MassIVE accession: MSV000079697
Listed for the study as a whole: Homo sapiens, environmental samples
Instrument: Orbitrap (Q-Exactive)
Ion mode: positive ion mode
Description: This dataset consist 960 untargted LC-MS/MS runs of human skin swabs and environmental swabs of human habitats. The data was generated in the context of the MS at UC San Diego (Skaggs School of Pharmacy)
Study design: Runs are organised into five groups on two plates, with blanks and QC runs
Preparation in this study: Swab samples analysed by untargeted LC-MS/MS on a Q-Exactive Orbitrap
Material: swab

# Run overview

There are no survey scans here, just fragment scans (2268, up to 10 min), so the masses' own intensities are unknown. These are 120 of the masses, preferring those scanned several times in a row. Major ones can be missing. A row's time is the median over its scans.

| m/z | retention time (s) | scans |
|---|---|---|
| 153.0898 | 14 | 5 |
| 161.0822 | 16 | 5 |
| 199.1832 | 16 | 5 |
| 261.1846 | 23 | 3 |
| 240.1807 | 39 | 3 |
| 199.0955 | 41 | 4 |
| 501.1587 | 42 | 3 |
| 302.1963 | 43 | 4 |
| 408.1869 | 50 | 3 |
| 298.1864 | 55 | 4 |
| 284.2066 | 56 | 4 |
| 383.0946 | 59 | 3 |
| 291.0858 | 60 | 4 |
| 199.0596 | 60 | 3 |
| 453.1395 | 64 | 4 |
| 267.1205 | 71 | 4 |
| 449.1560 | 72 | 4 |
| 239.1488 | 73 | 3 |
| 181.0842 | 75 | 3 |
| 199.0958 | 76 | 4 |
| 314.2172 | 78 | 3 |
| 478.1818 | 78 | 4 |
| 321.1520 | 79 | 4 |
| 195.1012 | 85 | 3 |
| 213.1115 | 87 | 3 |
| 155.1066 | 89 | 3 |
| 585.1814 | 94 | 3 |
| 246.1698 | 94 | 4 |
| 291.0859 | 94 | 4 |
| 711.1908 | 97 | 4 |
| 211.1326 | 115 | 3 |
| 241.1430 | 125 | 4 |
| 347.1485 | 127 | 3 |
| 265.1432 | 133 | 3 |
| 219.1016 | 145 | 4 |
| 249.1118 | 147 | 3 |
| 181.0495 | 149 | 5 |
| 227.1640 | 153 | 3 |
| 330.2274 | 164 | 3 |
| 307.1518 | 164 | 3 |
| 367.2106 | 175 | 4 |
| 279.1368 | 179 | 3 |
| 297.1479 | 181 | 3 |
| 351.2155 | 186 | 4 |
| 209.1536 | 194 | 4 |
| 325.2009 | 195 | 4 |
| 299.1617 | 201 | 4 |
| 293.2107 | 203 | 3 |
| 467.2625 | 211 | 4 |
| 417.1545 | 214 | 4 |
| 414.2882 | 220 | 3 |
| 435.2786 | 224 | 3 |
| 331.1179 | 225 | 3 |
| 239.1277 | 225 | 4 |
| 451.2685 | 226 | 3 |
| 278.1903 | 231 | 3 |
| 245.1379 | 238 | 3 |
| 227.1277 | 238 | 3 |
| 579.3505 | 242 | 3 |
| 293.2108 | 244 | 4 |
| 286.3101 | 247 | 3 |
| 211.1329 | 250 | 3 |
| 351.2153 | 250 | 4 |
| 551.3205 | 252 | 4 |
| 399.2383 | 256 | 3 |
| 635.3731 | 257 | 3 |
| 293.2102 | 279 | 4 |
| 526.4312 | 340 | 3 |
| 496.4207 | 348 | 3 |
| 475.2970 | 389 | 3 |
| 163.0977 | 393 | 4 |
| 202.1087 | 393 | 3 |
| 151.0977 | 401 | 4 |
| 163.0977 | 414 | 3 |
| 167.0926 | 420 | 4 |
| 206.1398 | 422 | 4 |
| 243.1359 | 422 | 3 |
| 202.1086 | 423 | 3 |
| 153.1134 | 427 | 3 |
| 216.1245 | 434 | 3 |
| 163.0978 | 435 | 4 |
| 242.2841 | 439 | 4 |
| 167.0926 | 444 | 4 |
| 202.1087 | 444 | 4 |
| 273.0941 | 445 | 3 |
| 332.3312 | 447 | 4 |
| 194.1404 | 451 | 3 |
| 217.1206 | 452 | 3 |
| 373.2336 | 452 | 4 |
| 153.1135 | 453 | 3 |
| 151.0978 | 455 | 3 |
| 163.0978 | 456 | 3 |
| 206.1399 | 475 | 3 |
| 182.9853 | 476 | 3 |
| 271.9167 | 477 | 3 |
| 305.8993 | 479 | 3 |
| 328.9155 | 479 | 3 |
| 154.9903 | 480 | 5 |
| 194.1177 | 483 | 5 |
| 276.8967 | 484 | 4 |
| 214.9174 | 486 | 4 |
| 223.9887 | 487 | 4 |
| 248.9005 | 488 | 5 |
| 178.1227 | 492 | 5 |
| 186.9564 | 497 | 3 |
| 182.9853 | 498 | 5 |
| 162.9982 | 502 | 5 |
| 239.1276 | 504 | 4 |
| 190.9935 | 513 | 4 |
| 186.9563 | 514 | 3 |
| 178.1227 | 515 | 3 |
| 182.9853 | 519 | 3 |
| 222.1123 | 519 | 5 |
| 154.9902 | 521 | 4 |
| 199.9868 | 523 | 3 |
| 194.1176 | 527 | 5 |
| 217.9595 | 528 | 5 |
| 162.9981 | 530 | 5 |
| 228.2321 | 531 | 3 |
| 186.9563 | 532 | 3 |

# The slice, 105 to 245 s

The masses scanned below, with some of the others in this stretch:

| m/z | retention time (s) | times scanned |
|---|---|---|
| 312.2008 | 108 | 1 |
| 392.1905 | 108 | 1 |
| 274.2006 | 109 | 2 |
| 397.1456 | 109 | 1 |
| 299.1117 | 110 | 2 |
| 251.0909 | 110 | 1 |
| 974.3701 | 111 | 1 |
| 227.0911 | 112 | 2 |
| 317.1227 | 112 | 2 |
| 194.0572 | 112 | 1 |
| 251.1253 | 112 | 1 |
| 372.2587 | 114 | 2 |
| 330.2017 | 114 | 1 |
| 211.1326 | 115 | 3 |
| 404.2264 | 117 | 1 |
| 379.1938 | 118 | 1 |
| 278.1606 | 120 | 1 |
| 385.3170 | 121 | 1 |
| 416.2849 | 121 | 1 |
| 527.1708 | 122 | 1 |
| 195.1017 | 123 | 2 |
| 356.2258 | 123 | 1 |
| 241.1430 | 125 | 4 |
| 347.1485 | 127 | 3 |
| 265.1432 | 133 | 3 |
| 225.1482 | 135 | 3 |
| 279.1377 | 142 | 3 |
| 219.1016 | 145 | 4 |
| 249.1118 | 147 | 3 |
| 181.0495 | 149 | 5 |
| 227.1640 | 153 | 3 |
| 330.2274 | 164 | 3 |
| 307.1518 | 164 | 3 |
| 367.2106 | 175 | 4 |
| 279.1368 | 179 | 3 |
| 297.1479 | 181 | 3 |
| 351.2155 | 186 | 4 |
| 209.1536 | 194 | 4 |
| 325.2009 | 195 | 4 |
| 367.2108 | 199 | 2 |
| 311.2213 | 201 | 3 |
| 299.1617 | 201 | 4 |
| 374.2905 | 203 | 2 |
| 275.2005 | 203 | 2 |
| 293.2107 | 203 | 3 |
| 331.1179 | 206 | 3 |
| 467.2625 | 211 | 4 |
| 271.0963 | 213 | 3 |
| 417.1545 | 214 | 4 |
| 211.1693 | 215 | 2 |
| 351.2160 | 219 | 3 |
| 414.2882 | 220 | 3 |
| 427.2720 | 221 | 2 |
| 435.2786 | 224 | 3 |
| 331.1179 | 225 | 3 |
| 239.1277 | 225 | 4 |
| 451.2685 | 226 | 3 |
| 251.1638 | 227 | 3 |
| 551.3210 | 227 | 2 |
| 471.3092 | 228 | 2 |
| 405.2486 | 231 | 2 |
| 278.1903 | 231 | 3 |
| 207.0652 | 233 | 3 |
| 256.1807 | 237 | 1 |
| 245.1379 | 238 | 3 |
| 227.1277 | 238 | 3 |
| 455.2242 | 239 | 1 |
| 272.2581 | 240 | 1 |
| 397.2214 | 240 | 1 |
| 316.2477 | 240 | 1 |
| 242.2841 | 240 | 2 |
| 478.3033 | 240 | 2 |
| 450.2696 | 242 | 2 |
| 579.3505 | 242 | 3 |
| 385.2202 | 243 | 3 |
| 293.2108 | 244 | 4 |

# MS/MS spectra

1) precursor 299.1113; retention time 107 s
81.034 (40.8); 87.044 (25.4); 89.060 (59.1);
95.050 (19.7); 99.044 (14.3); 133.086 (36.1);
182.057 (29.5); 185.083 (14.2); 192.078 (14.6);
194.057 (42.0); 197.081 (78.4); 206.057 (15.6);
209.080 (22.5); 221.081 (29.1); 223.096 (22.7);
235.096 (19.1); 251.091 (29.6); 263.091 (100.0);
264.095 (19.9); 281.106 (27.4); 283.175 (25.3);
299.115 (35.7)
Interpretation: Tentative composition C14H19O7+. A better scan would help confirm this. (p = 0.60).
Annotated peaks: m/z 81.034 C5H5O+; m/z 87.044 C4H7O2+; m/z 89.060 C4H9O2+; m/z 95.050 C6H7O+; m/z 99.044 C5H7O2+; m/z 133.086 C6H13O3+ (loss of C8H6O4); m/z 182.057 C9H10O4+•; m/z 192.078 C11H12O3+•; m/z 194.057 C10H10O4+•; m/z 197.081 C10H13O4+ (loss of C4H6O3); m/z 206.057 C11H10O4+•; m/z 209.080 C11H13O4+ (loss of C3H6O3); m/z 221.081 C12H13O4+ (loss of C2H6O3); m/z 223.096 C12H15O4+ (loss of C2H4O3); m/z 235.096 C13H15O4+ (loss of CH2O2 + H2O); m/z 251.091 C13H15O5+ (loss of CH4O2); m/z 263.091 C14H15O5+ (loss of 2 H2O); m/z 299.115 C14H19O7+ (precursor)

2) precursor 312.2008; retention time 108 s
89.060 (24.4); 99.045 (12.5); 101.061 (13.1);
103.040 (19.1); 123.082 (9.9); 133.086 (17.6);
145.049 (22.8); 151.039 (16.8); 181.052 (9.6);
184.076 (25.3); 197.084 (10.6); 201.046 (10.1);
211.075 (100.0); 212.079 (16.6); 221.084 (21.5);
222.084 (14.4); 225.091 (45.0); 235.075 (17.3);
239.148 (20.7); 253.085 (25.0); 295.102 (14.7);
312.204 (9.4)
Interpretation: Composition C13H30NO7+; not identified further. A better scan would help confirm this. Much of the strong signal is not assigned to this ion.

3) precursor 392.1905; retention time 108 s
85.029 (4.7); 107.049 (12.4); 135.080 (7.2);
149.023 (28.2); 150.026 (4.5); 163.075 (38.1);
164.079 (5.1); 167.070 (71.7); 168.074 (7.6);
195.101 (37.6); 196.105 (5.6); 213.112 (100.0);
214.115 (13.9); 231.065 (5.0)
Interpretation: Tentatively Dihydrosyringin, COc1cc(CCCO)cc(OC)c1OC1OC(CO)C(O)C(O)C1O or a related isomer (C17H26O9, [M+NH4]+). (p = 0.62). Class: Organooxygen compounds.
Annotated peaks: m/z 85.029 C4H5O2+; m/z 107.049 C7H7O+; m/z 149.023 C8H5O3+; m/z 163.075 C10H11O2+; m/z 167.070 C9H11O3+; m/z 195.101 C11H15O3+ (loss of C6H15NO6); m/z 213.112 C11H17O4+ (loss of C6H13NO5)

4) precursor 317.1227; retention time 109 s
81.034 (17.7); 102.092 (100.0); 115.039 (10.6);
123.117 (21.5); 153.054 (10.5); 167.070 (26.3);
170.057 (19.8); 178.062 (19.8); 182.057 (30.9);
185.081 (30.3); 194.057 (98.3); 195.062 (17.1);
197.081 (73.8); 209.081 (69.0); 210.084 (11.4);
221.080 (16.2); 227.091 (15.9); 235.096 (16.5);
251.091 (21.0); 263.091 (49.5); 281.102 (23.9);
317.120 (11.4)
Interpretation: C14H21O8+; most likely C14H20O8 as [M+H]+. No structure assigned. (p = 0.94).
Annotated peaks: m/z 81.034 C5H5O+; m/z 115.039 C5H7O3+; m/z 123.117 C9H15+ (loss of C5H6O8); m/z 153.054 C8H9O3+ (loss of C6H12O5); m/z 167.070 C9H11O3+ (loss of C5H10O5); m/z 170.057 C8H10O4+•; m/z 178.062 C10H10O3+•; m/z 182.057 C9H10O4+•; m/z 185.081 C9H13O4+ (loss of C5H8O4); m/z 194.057 C10H10O4+•; m/z 197.081 C10H13O4+ (loss of C4H8O4); m/z 209.081 C11H13O4+ (loss of C3H8O4); m/z 221.080 C12H13O4+; m/z 227.091 C11H15O5+ (loss of C3H6O3); m/z 235.096 C13H15O4+; m/z 251.091 C13H15O5+; m/z 263.091 C14H15O5+ (loss of 3 H2O); m/z 281.102 C14H17O6+ (loss of 2 H2O); m/z 317.120 C14H21O8+ (precursor)

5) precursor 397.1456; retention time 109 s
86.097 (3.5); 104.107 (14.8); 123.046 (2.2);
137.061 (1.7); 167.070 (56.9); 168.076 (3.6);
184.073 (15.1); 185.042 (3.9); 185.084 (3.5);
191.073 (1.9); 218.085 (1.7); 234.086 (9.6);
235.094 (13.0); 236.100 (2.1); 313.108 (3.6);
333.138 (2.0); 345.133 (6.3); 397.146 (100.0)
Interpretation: Elutes with scan 3, and the two masses fit one molecule, C17H26O9, as [M+NH4]+ there and [M+Na]+ here. So this ion is probably C17H26NaO9+.
Structure candidates for C17H26O9 [M+Na]+, most likely first: Dihydrosyringin, COc1cc(CCCO)cc(OC)c1OC1OC(CO)C(O)C(O)C1O: 0.25; other: 0.75
Annotated peaks: m/z 167.070 C9H11O3+; m/z 185.042 C6H10NaO5+; m/z 234.086 C11H15NaO4+•; m/z 235.094 C11H16NaO4+ (loss of C6H10O5); m/z 397.146 C17H26NaO9+ (precursor)

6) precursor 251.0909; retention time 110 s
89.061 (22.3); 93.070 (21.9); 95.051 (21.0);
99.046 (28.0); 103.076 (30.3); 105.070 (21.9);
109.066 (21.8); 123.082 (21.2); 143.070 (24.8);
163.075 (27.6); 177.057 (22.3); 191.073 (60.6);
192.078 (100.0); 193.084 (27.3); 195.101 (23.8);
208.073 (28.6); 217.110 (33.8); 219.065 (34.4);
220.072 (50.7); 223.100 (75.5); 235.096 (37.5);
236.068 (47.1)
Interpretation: Composition C13H15O5+; not identified further.

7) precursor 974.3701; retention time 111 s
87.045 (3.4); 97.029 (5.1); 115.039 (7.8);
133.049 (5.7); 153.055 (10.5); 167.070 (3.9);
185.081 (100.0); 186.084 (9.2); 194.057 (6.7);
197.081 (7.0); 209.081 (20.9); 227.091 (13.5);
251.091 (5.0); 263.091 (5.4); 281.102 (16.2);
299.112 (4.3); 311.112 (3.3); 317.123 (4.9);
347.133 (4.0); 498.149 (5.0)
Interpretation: Tentative composition C40H64NO26+. (p = 0.67).
Annotated peaks: m/z 97.029 C5H5O2+; m/z 115.039 C5H7O3+; m/z 133.049 C5H9O4+; m/z 153.055 C8H9O3+; m/z 185.081 C9H13O4+; m/z 197.081 C10H13O4+; m/z 209.081 C11H13O4+; m/z 227.091 C11H15O5+; m/z 251.091 C13H15O5+; m/z 263.091 C14H15O5+; m/z 281.102 C14H17O6+; m/z 299.112 C14H19O7+; m/z 317.123 C14H21O8+; m/z 498.149 C36H20NO2+

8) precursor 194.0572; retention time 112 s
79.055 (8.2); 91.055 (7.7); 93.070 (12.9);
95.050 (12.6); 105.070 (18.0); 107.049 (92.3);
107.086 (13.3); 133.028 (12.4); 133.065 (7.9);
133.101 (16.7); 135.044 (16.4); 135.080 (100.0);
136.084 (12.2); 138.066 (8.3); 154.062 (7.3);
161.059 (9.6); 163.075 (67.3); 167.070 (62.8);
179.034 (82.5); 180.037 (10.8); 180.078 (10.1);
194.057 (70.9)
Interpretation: Fragments with one fitting formula: 138.066 C6H8N3O+, 95.050 C6H7O+, 91.055 C7H7+, 79.055 C6H7+. No confident formula. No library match.

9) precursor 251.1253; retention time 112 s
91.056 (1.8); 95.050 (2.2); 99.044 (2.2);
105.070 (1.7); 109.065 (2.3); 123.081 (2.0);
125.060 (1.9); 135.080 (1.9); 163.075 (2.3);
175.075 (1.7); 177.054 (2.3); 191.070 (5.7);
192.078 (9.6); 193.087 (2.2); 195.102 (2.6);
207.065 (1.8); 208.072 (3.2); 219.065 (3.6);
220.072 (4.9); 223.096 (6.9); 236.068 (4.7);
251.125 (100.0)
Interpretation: C12H20NaO4+; most likely C12H20O4 as [M+Na]+. No structure assigned.

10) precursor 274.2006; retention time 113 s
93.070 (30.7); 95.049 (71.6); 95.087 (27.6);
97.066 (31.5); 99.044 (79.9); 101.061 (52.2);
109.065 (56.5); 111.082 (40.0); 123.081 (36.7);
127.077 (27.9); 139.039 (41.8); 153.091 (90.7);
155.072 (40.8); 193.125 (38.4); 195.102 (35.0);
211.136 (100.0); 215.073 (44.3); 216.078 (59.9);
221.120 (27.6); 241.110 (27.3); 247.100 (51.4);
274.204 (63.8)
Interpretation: Tentative composition C14H28NO4+.

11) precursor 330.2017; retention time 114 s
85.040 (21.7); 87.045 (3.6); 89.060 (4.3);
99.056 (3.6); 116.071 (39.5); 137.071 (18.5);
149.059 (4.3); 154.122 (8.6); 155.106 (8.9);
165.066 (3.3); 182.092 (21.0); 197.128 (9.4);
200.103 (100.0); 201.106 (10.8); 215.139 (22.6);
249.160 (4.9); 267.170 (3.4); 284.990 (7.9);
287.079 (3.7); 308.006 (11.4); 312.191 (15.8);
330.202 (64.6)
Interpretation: Tentative composition C15H28N3O5+. A better scan would help confirm this. (p = 0.73).
Annotated peaks: m/z 85.040 C3H5N2O+; m/z 89.060 C4H9O2+; m/z 116.071 C5H10NO2+; m/z 137.071 C7H9N2O+ (loss of C8H19NO4); m/z 149.059 C9H9O2+; m/z 154.122 C9H16NO+ (loss of C6H12N2O4); m/z 155.106 C9H15O2+ (loss of C6H13N3O3); m/z 182.092 C8H12N3O2+ (loss of C7H16O3); m/z 197.128 C10H17N2O2+ (loss of C5H11NO3); m/z 200.103 C8H14N3O3+ (loss of C7H14O2); m/z 215.139 C10H19N2O3+ (loss of C5H9NO2); m/z 249.160 C14H21N2O2+; m/z 312.191 C15H26N3O4+ (loss of H2O); m/z 330.202 C15H28N3O5+ (precursor)

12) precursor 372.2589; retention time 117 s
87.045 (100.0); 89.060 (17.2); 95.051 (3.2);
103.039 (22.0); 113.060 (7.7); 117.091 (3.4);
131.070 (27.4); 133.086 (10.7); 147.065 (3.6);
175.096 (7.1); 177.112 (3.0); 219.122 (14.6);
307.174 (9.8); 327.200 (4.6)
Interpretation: C16H38NO8+; most likely C16H34O8 as [M+NH4]+. No structure assigned. A better scan would help confirm this. (p = 0.74).
Structure candidates for C16H34O8 [M+NH4]+, most likely first: CCOCCOCCOCCOCCOCCOCCOCCO: 0.28; other: 0.72
Annotated peaks: m/z 87.045 C4H7O2+; m/z 89.060 C4H9O2+; m/z 103.039 C4H7O3+; m/z 113.060 C6H9O2+; m/z 131.070 C6H11O3+; m/z 133.086 C6H13O3+; m/z 175.096 C8H15O4+; m/z 327.200 C14H31O8+ (loss of C2H7N)

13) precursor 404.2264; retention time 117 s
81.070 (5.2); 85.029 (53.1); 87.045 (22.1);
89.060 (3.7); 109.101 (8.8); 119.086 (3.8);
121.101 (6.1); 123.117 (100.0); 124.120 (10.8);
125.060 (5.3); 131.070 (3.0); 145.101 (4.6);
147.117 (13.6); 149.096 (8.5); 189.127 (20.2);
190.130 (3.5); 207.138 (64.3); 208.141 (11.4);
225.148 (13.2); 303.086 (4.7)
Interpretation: Tentatively CC(=O)C=C(O)C1=C(C)CC(OC2OC(CO)C(O)C(O)C2O)CC1(C)C or a related isomer (C19H30O8, [M+NH4]+). (p = 0.51). Class: Prenol lipids.
Structure candidates for C19H30O8 [M+NH4]+, most likely first: CC(=O)C=C(O)C1=C(C)CC(OC2OC(CO)C(O)C(O)C2O)CC1(C)C: 0.30; CC(=O)C=CC12OC1(C)CC(OC1OC(CO)C(O)C(O)C1O)CC2(C)C: 0.05; Citroside A, CC(=O)C=C=C1C(C)(C)CC(O)CC1(C)OC1OC(CO)C(O)C(O)C1O: 0.04; other: 0.61
Annotated peaks: m/z 81.070 C6H9+; m/z 85.029 C4H5O2+; m/z 87.045 C4H7O2+; m/z 109.101 C8H13+; m/z 121.101 C9H13+; m/z 123.117 C9H15+; m/z 125.060 C7H9O2+; m/z 145.101 C11H13+; m/z 147.117 C11H15+; m/z 149.096 C10H13O+; m/z 189.127 C13H17O+; m/z 207.138 C13H19O2+ (loss of C6H15NO6); m/z 225.148 C13H21O3+ (loss of C6H13NO5)

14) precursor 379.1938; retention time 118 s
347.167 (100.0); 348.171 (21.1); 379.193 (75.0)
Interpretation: Tentative composition C22H24FN4O+. (p = 0.56).
Annotated peaks: m/z 347.167 C21H20FN4+ (loss of CH4O); m/z 379.193 C22H24FN4O+ (precursor)

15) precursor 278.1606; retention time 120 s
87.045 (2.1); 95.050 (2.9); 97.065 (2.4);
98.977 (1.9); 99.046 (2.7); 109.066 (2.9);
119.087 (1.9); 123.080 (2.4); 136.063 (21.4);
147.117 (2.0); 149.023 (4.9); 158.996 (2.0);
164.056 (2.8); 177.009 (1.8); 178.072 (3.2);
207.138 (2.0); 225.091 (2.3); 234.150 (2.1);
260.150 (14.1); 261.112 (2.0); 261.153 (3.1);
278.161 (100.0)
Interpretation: Neutral losses: H2O to 260.150. Fragments with one fitting formula: 97.065 C6H9O+. No confident formula. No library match.

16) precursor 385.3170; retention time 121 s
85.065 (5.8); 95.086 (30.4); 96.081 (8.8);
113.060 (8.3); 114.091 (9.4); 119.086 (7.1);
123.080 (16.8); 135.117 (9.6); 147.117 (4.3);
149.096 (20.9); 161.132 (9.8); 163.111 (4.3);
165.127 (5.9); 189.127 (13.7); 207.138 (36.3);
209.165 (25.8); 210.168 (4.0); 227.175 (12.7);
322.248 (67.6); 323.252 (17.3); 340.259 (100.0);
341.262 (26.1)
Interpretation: Neutral losses: C2H7N to 340.259. Fragments with one fitting formula: 161.132 C12H17+, 135.117 C10H15+, 119.086 C9H11+, 114.091 C6H12NO+, 113.060 C6H9O2+, 96.081 C6H10N+, 95.086 C7H11+, 85.065 C5H9O+. Candidate ion formulas, none certain: C20H41N4O3+, score 0.27. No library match.

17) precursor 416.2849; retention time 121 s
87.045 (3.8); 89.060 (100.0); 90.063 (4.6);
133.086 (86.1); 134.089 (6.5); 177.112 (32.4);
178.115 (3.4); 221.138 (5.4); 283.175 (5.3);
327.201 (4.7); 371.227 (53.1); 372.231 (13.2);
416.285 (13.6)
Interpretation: C18H42NO9+; most likely C18H38O9 as [M+NH4]+. No structure assigned. (p = 0.84). Class: Organooxygen compounds.
Structure candidates for C18H38O9 [M+NH4]+, most likely first: 3,6,9,12,15,18,21,24-octaoxahexacosan-1-ol, CCOCCOCCOCCOCCOCCOCCOCCOCCO: 0.41; other: 0.59
Annotated peaks: m/z 89.060 C4H9O2+; m/z 133.086 C6H13O3+; m/z 177.112 C8H17O4+; m/z 221.138 C10H21O5+; m/z 283.175 C12H27O7+ (loss of C6H15NO2); m/z 327.201 C14H31O8+ (loss of C4H11NO); m/z 371.227 C16H35O9+ (loss of C2H7N); m/z 416.285 C18H42NO9+ (precursor)

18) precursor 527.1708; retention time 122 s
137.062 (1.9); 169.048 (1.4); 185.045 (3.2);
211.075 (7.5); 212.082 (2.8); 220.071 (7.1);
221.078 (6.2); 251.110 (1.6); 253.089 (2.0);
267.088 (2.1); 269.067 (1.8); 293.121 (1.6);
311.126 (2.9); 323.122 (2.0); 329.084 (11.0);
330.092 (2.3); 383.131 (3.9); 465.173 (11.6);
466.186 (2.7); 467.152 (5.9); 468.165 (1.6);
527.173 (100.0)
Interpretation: Tentative composition C22H32NaO13+. A better scan would help confirm this. (p = 0.71).
Annotated peaks: m/z 185.045 C8H9O5+; m/z 211.075 C14H11O2+; m/z 212.082 C12H13NaO2+•; m/z 220.071 C10H13NaO4+•; m/z 221.078 C10H14NaO4+; m/z 269.067 C12H13O7+; m/z 293.121 C10H22NaO8+; m/z 311.126 C17H20NaO4+; m/z 329.084 C12H18NaO9+ (loss of C10H14O4); m/z 383.131 C16H24NaO9+ (loss of C6H8O4); m/z 465.173 C21H30NaO10+ (loss of CH2O3); m/z 467.152 C20H28NaO11+ (loss of C2H4O2); m/z 468.165 C22H28O11+•; m/z 527.173 C22H32NaO13+ (precursor)

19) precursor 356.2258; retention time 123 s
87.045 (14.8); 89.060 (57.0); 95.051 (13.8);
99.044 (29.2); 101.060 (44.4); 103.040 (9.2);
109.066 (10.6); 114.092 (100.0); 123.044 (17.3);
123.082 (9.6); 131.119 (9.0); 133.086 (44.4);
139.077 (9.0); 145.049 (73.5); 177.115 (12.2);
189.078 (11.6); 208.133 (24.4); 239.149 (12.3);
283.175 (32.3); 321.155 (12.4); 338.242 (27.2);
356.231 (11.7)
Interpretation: Tentative composition C15H34NO8+. A better scan would help confirm this. (p = 0.72).
Annotated peaks: m/z 89.060 C4H9O2+; m/z 99.044 C5H7O2+; m/z 101.060 C5H9O2+; m/z 123.044 C7H7O2+; m/z 133.086 C6H13O3+; m/z 145.049 C6H9O4+; m/z 177.115 C11H15NO+•; m/z 208.133 C12H18NO2+; m/z 239.149 C10H23O6+ (loss of C5H11NO2); m/z 283.175 C12H27O7+ (loss of C3H7NO); m/z 356.231 C15H34NO8+ (precursor)

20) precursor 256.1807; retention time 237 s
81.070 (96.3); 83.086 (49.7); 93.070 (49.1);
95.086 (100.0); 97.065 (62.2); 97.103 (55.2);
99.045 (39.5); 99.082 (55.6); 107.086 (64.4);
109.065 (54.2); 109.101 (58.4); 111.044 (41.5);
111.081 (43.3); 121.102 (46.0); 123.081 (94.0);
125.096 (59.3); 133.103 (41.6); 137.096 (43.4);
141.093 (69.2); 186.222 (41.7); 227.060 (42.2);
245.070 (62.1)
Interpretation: Fragments with one fitting formula: 121.102 C9H13+, 109.101 C8H13+, 107.086 C8H11+, 95.086 C7H11+, 93.070 C7H9+, 83.086 C6H11+, 81.070 C6H9+. No confident formula. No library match.

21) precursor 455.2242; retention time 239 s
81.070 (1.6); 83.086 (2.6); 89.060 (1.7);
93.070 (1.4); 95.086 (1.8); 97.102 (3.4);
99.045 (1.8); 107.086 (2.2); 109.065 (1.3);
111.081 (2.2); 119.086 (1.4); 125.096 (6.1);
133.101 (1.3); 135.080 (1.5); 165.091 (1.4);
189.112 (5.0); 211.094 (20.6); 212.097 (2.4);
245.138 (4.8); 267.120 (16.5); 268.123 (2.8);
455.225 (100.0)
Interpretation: Tentative composition C21H36NaO9+.
Annotated peaks: m/z 81.070 C6H9+; m/z 83.086 C6H11+; m/z 89.060 C4H9O2+; m/z 93.070 C7H9+; m/z 95.086 C7H11+; m/z 97.102 C7H13+; m/z 99.045 C5H7O2+; m/z 107.086 C8H11+; m/z 109.065 C7H9O+; m/z 111.081 C7H11O+; m/z 119.086 C9H11+; m/z 133.101 C10H13+; m/z 165.091 C10H13O2+; m/z 189.112 C9H17O4+; m/z 211.094 C9H16NaO4+; m/z 245.138 C12H21O5+; m/z 267.120 C12H20NaO5+ (loss of C9H16O4); m/z 455.225 C21H36NaO9+ (precursor)

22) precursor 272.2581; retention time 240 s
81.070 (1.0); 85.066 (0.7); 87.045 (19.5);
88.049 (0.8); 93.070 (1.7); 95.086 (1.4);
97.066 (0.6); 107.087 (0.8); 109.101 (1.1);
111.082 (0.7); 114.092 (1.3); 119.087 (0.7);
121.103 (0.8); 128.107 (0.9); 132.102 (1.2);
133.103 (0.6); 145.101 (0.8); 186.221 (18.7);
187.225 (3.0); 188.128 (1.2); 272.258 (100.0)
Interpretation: [M]+ of C16H34NO2; probably 3-carboxypropyl-decyl-dimethylazanium, CCCCCCCCCC[N+](C)(C)CCCC(=O)O or a near isomer. (p = 0.74). Class: Fatty Acyls.
Annotated peaks: m/z 81.070 C6H9+; m/z 87.045 C4H7O2+ (loss of C12H27N); m/z 93.070 C7H9+; m/z 95.086 C7H11+; m/z 109.101 C8H13+; m/z 114.092 C6H12NO+ (loss of C10H22O); m/z 128.107 C7H14NO+ (loss of C9H20O); m/z 132.102 C6H14NO2+ (loss of C10H20); m/z 186.221 C12H28N+ (loss of C4H6O2); m/z 272.258 C16H34NO2+ (precursor)

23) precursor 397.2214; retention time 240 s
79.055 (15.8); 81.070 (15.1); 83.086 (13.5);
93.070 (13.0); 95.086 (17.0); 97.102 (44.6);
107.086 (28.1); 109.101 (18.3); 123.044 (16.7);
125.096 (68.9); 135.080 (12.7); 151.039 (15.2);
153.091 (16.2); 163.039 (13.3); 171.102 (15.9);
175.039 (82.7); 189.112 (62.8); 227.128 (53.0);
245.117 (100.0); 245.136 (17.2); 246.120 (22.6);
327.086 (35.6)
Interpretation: Fragments with one fitting formula: 123.044 C7H7O2+, 109.101 C8H13+, 107.086 C8H11+, 97.102 C7H13+, 95.086 C7H11+, 93.070 C7H9+, 83.086 C6H11+, 81.070 C6H9+, 79.055 C6H7+. No confident formula. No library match.

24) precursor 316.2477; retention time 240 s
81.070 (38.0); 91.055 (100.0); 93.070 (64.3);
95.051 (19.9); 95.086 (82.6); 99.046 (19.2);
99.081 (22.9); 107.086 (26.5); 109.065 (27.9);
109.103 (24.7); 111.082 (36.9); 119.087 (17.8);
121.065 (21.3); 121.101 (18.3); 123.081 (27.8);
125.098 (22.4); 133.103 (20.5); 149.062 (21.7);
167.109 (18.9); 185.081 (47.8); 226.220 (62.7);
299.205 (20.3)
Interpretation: C17H34NO4+; most likely C17H30O4 as [M+NH4]+. No structure assigned.

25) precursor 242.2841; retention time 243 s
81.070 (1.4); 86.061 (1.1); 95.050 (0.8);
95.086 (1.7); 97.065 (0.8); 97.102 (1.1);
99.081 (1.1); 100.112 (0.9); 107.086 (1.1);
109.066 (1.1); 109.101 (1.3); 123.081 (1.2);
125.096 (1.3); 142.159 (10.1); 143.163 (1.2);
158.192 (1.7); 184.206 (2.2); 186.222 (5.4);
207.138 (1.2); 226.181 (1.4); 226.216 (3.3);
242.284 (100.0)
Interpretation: [M]+ of C16H36N; best candidate, uncertain: Tetrabutylammonium, CCCC[N+](CCCC)(CCCC)CCCC.

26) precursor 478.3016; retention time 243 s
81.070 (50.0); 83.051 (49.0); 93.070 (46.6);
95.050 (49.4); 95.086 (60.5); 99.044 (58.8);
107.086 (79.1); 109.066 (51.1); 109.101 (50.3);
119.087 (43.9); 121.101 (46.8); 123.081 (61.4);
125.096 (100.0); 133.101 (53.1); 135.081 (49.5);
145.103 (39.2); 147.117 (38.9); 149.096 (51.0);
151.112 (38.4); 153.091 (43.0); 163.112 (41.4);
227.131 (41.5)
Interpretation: Tentative composition C23H44NO9+. (p = 0.58).
Annotated peaks: m/z 81.070 C6H9+; m/z 93.070 C7H9+; m/z 95.050 C6H7O+; m/z 95.086 C7H11+; m/z 99.044 C5H7O2+; m/z 107.086 C8H11+; m/z 109.101 C8H13+; m/z 121.101 C9H13+; m/z 133.101 C10H13+; m/z 147.117 C11H15+; m/z 149.096 C10H13O+; m/z 151.112 C10H15O+; m/z 153.091 C9H13O2+; m/z 163.112 C11H15O+; m/z 227.131 C15H17NO+•

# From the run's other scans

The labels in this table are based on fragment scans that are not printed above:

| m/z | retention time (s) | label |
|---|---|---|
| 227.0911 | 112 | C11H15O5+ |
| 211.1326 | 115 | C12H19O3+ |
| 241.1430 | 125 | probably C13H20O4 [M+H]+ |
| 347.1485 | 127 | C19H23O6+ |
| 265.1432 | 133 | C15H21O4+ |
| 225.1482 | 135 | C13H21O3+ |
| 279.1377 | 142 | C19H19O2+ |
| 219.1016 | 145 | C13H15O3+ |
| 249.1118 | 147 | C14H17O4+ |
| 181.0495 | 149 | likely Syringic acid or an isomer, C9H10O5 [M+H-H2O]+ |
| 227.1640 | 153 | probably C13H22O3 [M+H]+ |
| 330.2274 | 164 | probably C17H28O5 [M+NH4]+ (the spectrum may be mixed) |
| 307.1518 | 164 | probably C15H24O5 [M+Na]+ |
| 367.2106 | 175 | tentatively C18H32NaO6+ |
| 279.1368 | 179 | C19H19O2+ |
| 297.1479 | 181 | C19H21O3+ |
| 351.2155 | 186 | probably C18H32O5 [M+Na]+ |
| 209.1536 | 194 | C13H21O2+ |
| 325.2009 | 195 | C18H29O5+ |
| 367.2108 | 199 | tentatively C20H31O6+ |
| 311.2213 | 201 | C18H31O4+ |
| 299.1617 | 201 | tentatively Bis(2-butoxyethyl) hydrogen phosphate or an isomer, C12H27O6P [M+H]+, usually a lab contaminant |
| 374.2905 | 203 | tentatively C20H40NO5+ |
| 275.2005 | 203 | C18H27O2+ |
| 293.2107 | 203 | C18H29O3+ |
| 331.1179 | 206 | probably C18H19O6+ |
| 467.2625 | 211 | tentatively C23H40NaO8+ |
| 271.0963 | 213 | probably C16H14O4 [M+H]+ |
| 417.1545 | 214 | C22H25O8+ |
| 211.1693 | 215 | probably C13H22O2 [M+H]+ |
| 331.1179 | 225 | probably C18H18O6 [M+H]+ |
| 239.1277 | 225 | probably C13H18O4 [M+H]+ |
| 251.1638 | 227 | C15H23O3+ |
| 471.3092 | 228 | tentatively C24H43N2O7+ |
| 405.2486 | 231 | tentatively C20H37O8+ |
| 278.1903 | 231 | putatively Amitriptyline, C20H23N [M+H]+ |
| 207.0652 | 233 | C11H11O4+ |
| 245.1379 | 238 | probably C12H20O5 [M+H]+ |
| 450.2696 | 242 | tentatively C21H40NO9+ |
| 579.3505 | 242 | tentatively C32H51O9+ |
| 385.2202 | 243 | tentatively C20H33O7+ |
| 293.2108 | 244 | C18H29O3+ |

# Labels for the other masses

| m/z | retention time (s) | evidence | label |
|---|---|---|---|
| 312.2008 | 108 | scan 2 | probably C13H30NO7+ (the spectrum may be mixed) |
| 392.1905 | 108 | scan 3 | tentatively Dihydrosyringin or an isomer, C17H26O9 [M+NH4]+ |
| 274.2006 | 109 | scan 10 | tentatively C14H28NO4+ |
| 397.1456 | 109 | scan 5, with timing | probably [M+Na]+ of the molecule that gives 392.1905 (tentatively Dihydrosyringin or an isomer) |
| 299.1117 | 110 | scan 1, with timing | probably [M+H-H2O]+ of the molecule that gives 317.1227 (C14H20O8) |
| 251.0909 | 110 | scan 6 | probably C13H15O5+ |
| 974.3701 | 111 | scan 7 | tentatively C40H64NO26+ |
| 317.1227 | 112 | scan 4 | probably C14H20O8 [M+H]+ |
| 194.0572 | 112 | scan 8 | unknown |
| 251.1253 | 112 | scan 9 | probably C12H20O4 [M+Na]+ |
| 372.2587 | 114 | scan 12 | probably C16H34O8 [M+NH4]+, in a PEG-type series, so probably a contaminant |
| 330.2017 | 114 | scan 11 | tentatively C15H28N3O5+ |
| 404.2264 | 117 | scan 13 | tentatively CC(=O)C=C(O)C1=C(C)CC(OC2OC(CO)C(O)C(O)C2O)CC1(C)C or an isomer, C19H30O8 [M+NH4]+ |
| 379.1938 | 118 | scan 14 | tentatively C22H24FN4O+ |
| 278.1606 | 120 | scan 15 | unknown |
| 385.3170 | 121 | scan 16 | unknown |
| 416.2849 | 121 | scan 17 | probably C18H38O9 [M+NH4]+, in a PEG-type series, so probably a contaminant |
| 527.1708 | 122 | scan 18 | tentatively C22H32NaO13+ |
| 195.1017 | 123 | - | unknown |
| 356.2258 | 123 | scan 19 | tentatively C15H34NO8+ |
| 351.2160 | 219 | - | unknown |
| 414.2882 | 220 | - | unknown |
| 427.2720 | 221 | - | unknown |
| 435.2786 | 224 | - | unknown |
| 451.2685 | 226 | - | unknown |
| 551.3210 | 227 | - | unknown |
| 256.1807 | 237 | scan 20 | unknown |
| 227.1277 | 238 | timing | probably [M+H-H2O]+ of the molecule that gives 245.1379 (C12H20O5) |
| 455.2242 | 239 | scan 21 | tentatively C21H36NaO9+ |
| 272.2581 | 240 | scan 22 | likely 3-carboxypropyl-decyl-dimethylazanium or an isomer, C16H34NO2 [M]+, usually a lab contaminant |
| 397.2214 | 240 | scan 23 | unknown |
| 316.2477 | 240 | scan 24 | probably C17H30O4 [M+NH4]+ |
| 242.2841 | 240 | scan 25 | tentatively Tetrabutylammonium, C16H36N [M]+, usually a lab contaminant |
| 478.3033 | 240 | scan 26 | tentatively C23H44NO9+ |

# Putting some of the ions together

- At 108 s, 2 masses probably come from one molecule, tentatively Dihydrosyringin or an isomer (C17H26O9): 392.1905 [M+NH4]+ and 397.1456 [M+Na]+.
- At 112 s, 2 masses probably come from one molecule, C14H20O8: 317.1227 [M+H]+ and 299.1117 [M+H-H2O]+.
- At 238 s, 2 masses probably come from one molecule, C12H20O5: 245.1379 [M+H]+ and 227.1277 [M+H-H2O]+.